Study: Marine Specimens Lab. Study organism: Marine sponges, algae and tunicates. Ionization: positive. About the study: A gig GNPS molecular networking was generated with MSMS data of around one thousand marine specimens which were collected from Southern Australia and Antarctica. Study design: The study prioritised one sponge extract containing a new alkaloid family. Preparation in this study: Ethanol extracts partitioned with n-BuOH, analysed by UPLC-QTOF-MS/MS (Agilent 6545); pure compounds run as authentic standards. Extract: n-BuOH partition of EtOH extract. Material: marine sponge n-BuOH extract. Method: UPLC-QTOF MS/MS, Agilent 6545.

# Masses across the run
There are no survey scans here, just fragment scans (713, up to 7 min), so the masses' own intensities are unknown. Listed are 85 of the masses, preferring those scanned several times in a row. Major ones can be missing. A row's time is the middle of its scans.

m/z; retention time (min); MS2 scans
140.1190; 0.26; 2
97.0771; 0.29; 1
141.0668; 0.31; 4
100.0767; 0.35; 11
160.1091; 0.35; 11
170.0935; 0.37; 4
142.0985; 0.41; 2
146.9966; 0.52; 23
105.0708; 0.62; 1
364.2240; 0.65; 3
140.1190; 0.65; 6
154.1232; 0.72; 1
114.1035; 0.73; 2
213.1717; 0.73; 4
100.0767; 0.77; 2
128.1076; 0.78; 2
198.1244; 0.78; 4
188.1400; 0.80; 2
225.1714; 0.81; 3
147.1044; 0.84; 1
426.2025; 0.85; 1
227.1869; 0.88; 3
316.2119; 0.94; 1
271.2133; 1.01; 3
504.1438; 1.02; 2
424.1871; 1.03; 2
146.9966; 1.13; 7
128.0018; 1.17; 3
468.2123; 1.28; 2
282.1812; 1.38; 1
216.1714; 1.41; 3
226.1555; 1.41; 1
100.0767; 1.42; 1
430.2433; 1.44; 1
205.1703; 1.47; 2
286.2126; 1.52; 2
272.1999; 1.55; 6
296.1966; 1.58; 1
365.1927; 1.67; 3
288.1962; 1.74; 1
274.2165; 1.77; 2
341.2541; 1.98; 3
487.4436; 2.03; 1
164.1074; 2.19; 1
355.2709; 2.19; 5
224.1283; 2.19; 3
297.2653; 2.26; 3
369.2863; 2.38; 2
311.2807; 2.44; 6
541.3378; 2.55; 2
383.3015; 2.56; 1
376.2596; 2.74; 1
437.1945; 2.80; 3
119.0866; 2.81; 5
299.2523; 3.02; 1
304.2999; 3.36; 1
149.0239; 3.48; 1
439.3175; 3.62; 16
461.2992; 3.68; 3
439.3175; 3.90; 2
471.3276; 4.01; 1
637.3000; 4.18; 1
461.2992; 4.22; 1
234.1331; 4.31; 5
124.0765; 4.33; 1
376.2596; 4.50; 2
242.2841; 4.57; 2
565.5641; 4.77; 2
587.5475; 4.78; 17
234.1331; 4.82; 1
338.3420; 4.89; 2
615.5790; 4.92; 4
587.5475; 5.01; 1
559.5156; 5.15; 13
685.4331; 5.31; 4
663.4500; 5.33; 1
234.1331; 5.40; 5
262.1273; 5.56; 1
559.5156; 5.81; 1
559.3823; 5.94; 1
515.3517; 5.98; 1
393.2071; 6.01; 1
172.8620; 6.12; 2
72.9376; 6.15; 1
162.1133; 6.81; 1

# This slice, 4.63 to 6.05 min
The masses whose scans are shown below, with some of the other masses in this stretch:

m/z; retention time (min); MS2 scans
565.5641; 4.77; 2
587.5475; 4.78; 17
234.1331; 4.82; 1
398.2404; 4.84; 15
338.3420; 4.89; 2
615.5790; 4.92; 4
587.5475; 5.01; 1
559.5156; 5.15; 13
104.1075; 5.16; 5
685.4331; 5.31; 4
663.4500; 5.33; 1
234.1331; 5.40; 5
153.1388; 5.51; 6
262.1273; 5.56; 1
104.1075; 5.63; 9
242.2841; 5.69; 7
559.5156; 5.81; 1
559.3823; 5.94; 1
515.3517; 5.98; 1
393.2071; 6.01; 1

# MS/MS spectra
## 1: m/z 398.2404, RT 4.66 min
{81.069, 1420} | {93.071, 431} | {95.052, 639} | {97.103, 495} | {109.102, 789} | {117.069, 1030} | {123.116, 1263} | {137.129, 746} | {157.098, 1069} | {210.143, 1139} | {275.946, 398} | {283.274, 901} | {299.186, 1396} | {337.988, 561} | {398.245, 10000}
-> Tentative composition C21H33N3NaO3+. This ion alone may not settle the call.
Peak assignments:
- 93.071: C7H9+
- 109.102: C8H13+
- 117.069: C9H9+
- 123.116: C9H15+
- 398.245: C21H33N3NaO3+ (precursor)

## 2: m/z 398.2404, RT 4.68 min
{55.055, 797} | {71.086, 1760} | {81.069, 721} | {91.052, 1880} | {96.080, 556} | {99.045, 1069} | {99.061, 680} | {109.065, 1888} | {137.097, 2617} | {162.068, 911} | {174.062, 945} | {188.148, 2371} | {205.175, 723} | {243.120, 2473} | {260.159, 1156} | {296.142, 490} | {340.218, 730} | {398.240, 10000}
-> Tentative composition C21H33N3NaO3+. This ion alone may not settle the call.
Peak assignments:
- 55.055: C4H7+
- 71.086: C5H11+
- 81.069: C6H9+
- 99.045: C5H7O2+
- 109.065: C7H9O+
- 137.097: C9H13O+
- 260.159: C14H23NNaO2+
- 398.240: C21H33N3NaO3+ (precursor)

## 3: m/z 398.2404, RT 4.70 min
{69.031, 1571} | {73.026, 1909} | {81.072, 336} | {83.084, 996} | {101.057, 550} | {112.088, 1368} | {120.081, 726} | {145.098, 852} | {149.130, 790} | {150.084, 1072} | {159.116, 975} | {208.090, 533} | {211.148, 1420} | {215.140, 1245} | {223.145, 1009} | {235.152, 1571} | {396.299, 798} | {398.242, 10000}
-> Tentative composition C21H33N3NaO3+. This ion alone may not settle the call.
Peak assignments:
- 69.031: C2H6NaO+
- 83.084: C6H11+
- 112.088: C5H10N3+
- 120.081: C8H10N+
- 159.116: C12H15+
- 211.148: C16H19+
- 398.242: C21H33N3NaO3+ (precursor)

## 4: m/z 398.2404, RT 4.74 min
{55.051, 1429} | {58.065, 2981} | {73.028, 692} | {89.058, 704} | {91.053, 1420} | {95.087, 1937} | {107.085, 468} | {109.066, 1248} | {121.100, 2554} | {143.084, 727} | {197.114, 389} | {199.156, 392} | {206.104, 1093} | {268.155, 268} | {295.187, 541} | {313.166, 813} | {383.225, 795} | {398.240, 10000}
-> Tentative composition C21H33N3NaO3+. This ion alone may not settle the call.
Peak assignments:
- 58.065: C3H8N+
- 73.028: C3H5O2+
- 91.053: C7H7+
- 95.087: C7H11+
- 107.085: C8H11+
- 109.066: C7H9O+
- 121.100: C9H13+
- 197.114: C9H18NaO3+
- 398.240: C21H33N3NaO3+ (precursor)

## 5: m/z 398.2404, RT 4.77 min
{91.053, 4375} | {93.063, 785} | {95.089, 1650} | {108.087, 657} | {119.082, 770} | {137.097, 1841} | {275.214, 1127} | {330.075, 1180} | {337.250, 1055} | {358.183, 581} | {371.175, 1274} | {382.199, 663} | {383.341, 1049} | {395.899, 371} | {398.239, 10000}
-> Likely formula C21H33N3O3 ([M+Na]+, ion C21H33N3NaO3+). This ion alone may not settle the call.
Peak assignments:
- 137.097: C9H13O+
- 275.214: C17H27N2O+
- 398.239: C21H33N3NaO3+ (precursor)

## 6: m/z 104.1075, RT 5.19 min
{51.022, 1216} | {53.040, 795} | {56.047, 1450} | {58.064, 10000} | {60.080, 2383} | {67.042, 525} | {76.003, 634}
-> Composition C5H14NO+; not identified further. Class: Organonitrogen compounds.
Peak assignments:
- 58.064: C3H8N+ loss of C2H6O
- 60.080: C3H10N+ loss of C2H4O

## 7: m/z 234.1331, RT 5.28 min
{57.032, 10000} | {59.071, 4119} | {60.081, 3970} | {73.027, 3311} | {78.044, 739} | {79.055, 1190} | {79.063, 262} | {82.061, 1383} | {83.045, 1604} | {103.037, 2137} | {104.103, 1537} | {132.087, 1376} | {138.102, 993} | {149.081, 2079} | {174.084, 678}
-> Composition C10H20NO5+; not identified further.
Peak assignments:
- 57.032: C3H5O+
- 60.081: C3H10N+
- 73.027: C3H5O2+
- 79.055: C6H7+
- 103.037: C4H7O3+
- 149.081: C6H13O4+ loss of C4H7NO
Possible structures (probability):
- C[N+](C)(C)CCOC(=O)C(O)CCC(=O)O as [M]+ (in silico) (0.09)
- Hydroxypropionylcarnitine, C[N+](C)(C)CC(CC(=O)[O-])OC(=O)CCO as [M+H]+ (0.06)
- not listed (0.85)

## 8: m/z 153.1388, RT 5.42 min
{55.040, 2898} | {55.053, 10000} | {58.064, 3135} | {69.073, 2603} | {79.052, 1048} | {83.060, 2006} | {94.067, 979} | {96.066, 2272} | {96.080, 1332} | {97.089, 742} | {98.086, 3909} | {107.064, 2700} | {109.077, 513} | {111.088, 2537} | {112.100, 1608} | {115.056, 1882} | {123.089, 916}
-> Composition C9H17N2+; not identified further. Class: Azepanes.
Peak assignments:
- 55.053: C4H7+ loss of C5H10N2
- 58.064: C3H8N+ loss of C6H9N
- 83.060: C4H7N2+ loss of C5H10
- 96.080: C6H10N+ loss of C3H7N
- 109.077: C6H9N2+ loss of C3H8

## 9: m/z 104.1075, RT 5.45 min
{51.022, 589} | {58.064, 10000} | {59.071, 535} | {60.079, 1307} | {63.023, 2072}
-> Composition C5H14NO+; not identified further. Class: Organonitrogen compounds.
Peak assignments:
- 58.064: C3H8N+ loss of C2H6O
- 60.079: C3H10N+ loss of C2H4O

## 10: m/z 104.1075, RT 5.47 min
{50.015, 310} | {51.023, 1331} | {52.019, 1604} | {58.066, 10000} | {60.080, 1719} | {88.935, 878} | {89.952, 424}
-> Composition C5H14NO+; not identified further. Class: Organonitrogen compounds.
Peak assignments:
- 58.066: C3H8N+ loss of C2H6O
- 60.080: C3H10N+ loss of C2H4O

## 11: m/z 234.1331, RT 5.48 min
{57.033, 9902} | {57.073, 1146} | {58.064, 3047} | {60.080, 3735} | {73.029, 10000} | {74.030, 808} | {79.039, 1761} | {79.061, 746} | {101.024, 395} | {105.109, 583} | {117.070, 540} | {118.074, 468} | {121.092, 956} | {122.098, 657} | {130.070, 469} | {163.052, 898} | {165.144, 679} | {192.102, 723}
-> Composition C10H20NO5+; not identified further.
Peak assignments:
- 57.033: C3H5O+
- 58.064: C3H8N+
- 60.080: C3H10N+
- 73.029: C3H5O2+
- 79.039: C2H7O3+
- 117.070: C9H9+
Possible structures for C10H19NO5 [M+H]+ (probability):
- Hydroxypropionylcarnitine, C[N+](C)(C)CC(CC(=O)[O-])OC(=O)CCO (0.21)
- not listed (0.79)

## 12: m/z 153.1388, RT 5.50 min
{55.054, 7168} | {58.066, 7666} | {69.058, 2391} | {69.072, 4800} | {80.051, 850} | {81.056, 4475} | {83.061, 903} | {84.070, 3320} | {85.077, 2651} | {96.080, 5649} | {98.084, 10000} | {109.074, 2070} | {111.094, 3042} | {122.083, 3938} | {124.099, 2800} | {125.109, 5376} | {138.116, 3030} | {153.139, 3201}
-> Composition C9H17N2+; not identified further. Class: Azepanes.
Peak assignments:
- 55.054: C4H7+ loss of C5H10N2
- 58.066: C3H8N+ loss of C6H9N
- 85.077: C4H9N2+ loss of C5H8
- 96.080: C6H10N+ loss of C3H7N
- 109.074: C6H9N2+ loss of C3H8
- 153.139: C9H17N2+ (precursor)

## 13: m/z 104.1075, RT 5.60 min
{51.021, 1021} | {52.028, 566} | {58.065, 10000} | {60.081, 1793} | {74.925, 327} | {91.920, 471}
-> Composition C5H14NO+; not identified further. Class: Organonitrogen compounds.
Peak assignments:
- 58.065: C3H8N+ loss of C2H6O
- 60.081: C3H10N+ loss of C2H4O

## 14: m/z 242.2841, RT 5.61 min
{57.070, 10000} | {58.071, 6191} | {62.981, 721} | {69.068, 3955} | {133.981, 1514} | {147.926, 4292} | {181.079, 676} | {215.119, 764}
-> Composition C16H36N+; not identified further. Class: Organonitrogen compounds.
Peak assignments:
- 57.070: C4H9+
- 69.068: C5H9+

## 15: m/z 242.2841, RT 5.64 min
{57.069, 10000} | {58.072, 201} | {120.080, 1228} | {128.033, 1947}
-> Composition C16H36N+; not identified further. Class: Organonitrogen compounds.
Peak assignments:
- 57.069: C4H9+

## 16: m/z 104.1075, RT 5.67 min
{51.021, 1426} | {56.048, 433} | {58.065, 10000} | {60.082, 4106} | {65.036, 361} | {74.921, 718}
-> Composition C5H14NO+; not identified further. Class: Organonitrogen compounds.
Peak assignments:
- 56.048: C3H6N+
- 58.065: C3H8N+ loss of C2H6O
- 60.082: C3H10N+ loss of C2H4O

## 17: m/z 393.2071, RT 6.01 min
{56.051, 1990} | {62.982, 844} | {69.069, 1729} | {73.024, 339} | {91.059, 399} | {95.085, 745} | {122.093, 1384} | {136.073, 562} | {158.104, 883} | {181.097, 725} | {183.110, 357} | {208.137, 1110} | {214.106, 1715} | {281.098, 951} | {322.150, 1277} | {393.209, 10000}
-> Fragments with one fitting formula: 69.069 C5H9+, 56.051 C3H6N+.

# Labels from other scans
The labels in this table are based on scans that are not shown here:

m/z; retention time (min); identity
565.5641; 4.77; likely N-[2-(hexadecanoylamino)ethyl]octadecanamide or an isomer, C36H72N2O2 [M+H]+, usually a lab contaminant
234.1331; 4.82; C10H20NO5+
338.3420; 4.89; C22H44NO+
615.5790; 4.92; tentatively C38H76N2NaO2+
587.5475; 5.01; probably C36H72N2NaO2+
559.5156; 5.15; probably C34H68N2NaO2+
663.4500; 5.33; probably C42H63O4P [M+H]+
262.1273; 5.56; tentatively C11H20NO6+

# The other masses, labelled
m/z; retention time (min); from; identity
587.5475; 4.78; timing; probably [M+Na]+ of the molecule that gives 565.5641 (likely N-[2-(hexadecanoylamino)ethyl]octadecanamide or an isomer), usually a lab contaminant
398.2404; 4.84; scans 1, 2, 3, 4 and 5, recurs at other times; probably C21H33N3O3 [M+Na]+ (perhaps background, or a peak's tail)
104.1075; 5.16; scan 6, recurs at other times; C5H14NO+ (perhaps background, or a peak's tail)
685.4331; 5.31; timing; probably [M+Na]+ of the molecule that gives 663.4500 (C42H63O4P)
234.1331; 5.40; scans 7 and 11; C10H20NO5+
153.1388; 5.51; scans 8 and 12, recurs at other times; C9H17N2+ (perhaps background, or a peak's tail)
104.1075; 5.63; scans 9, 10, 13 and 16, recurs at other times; C5H14NO+ (perhaps background, or a peak's tail)
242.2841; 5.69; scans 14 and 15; C16H36N+
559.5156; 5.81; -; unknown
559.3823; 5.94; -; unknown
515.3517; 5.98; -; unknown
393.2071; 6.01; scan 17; unknown

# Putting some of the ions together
- At 4.77 min, 2 masses probably come from one molecule, likely N-[2-(hexadecanoylamino)ethyl]octadecanamide or an isomer (C36H72N2O2), usually a lab contaminant: 565.5641 [M+H]+ and 587.5475 [M+Na]+.
- At 5.33 min, 2 masses probably come from one molecule, C42H63O4P: 663.4500 [M+H]+ and 685.4331 [M+Na]+.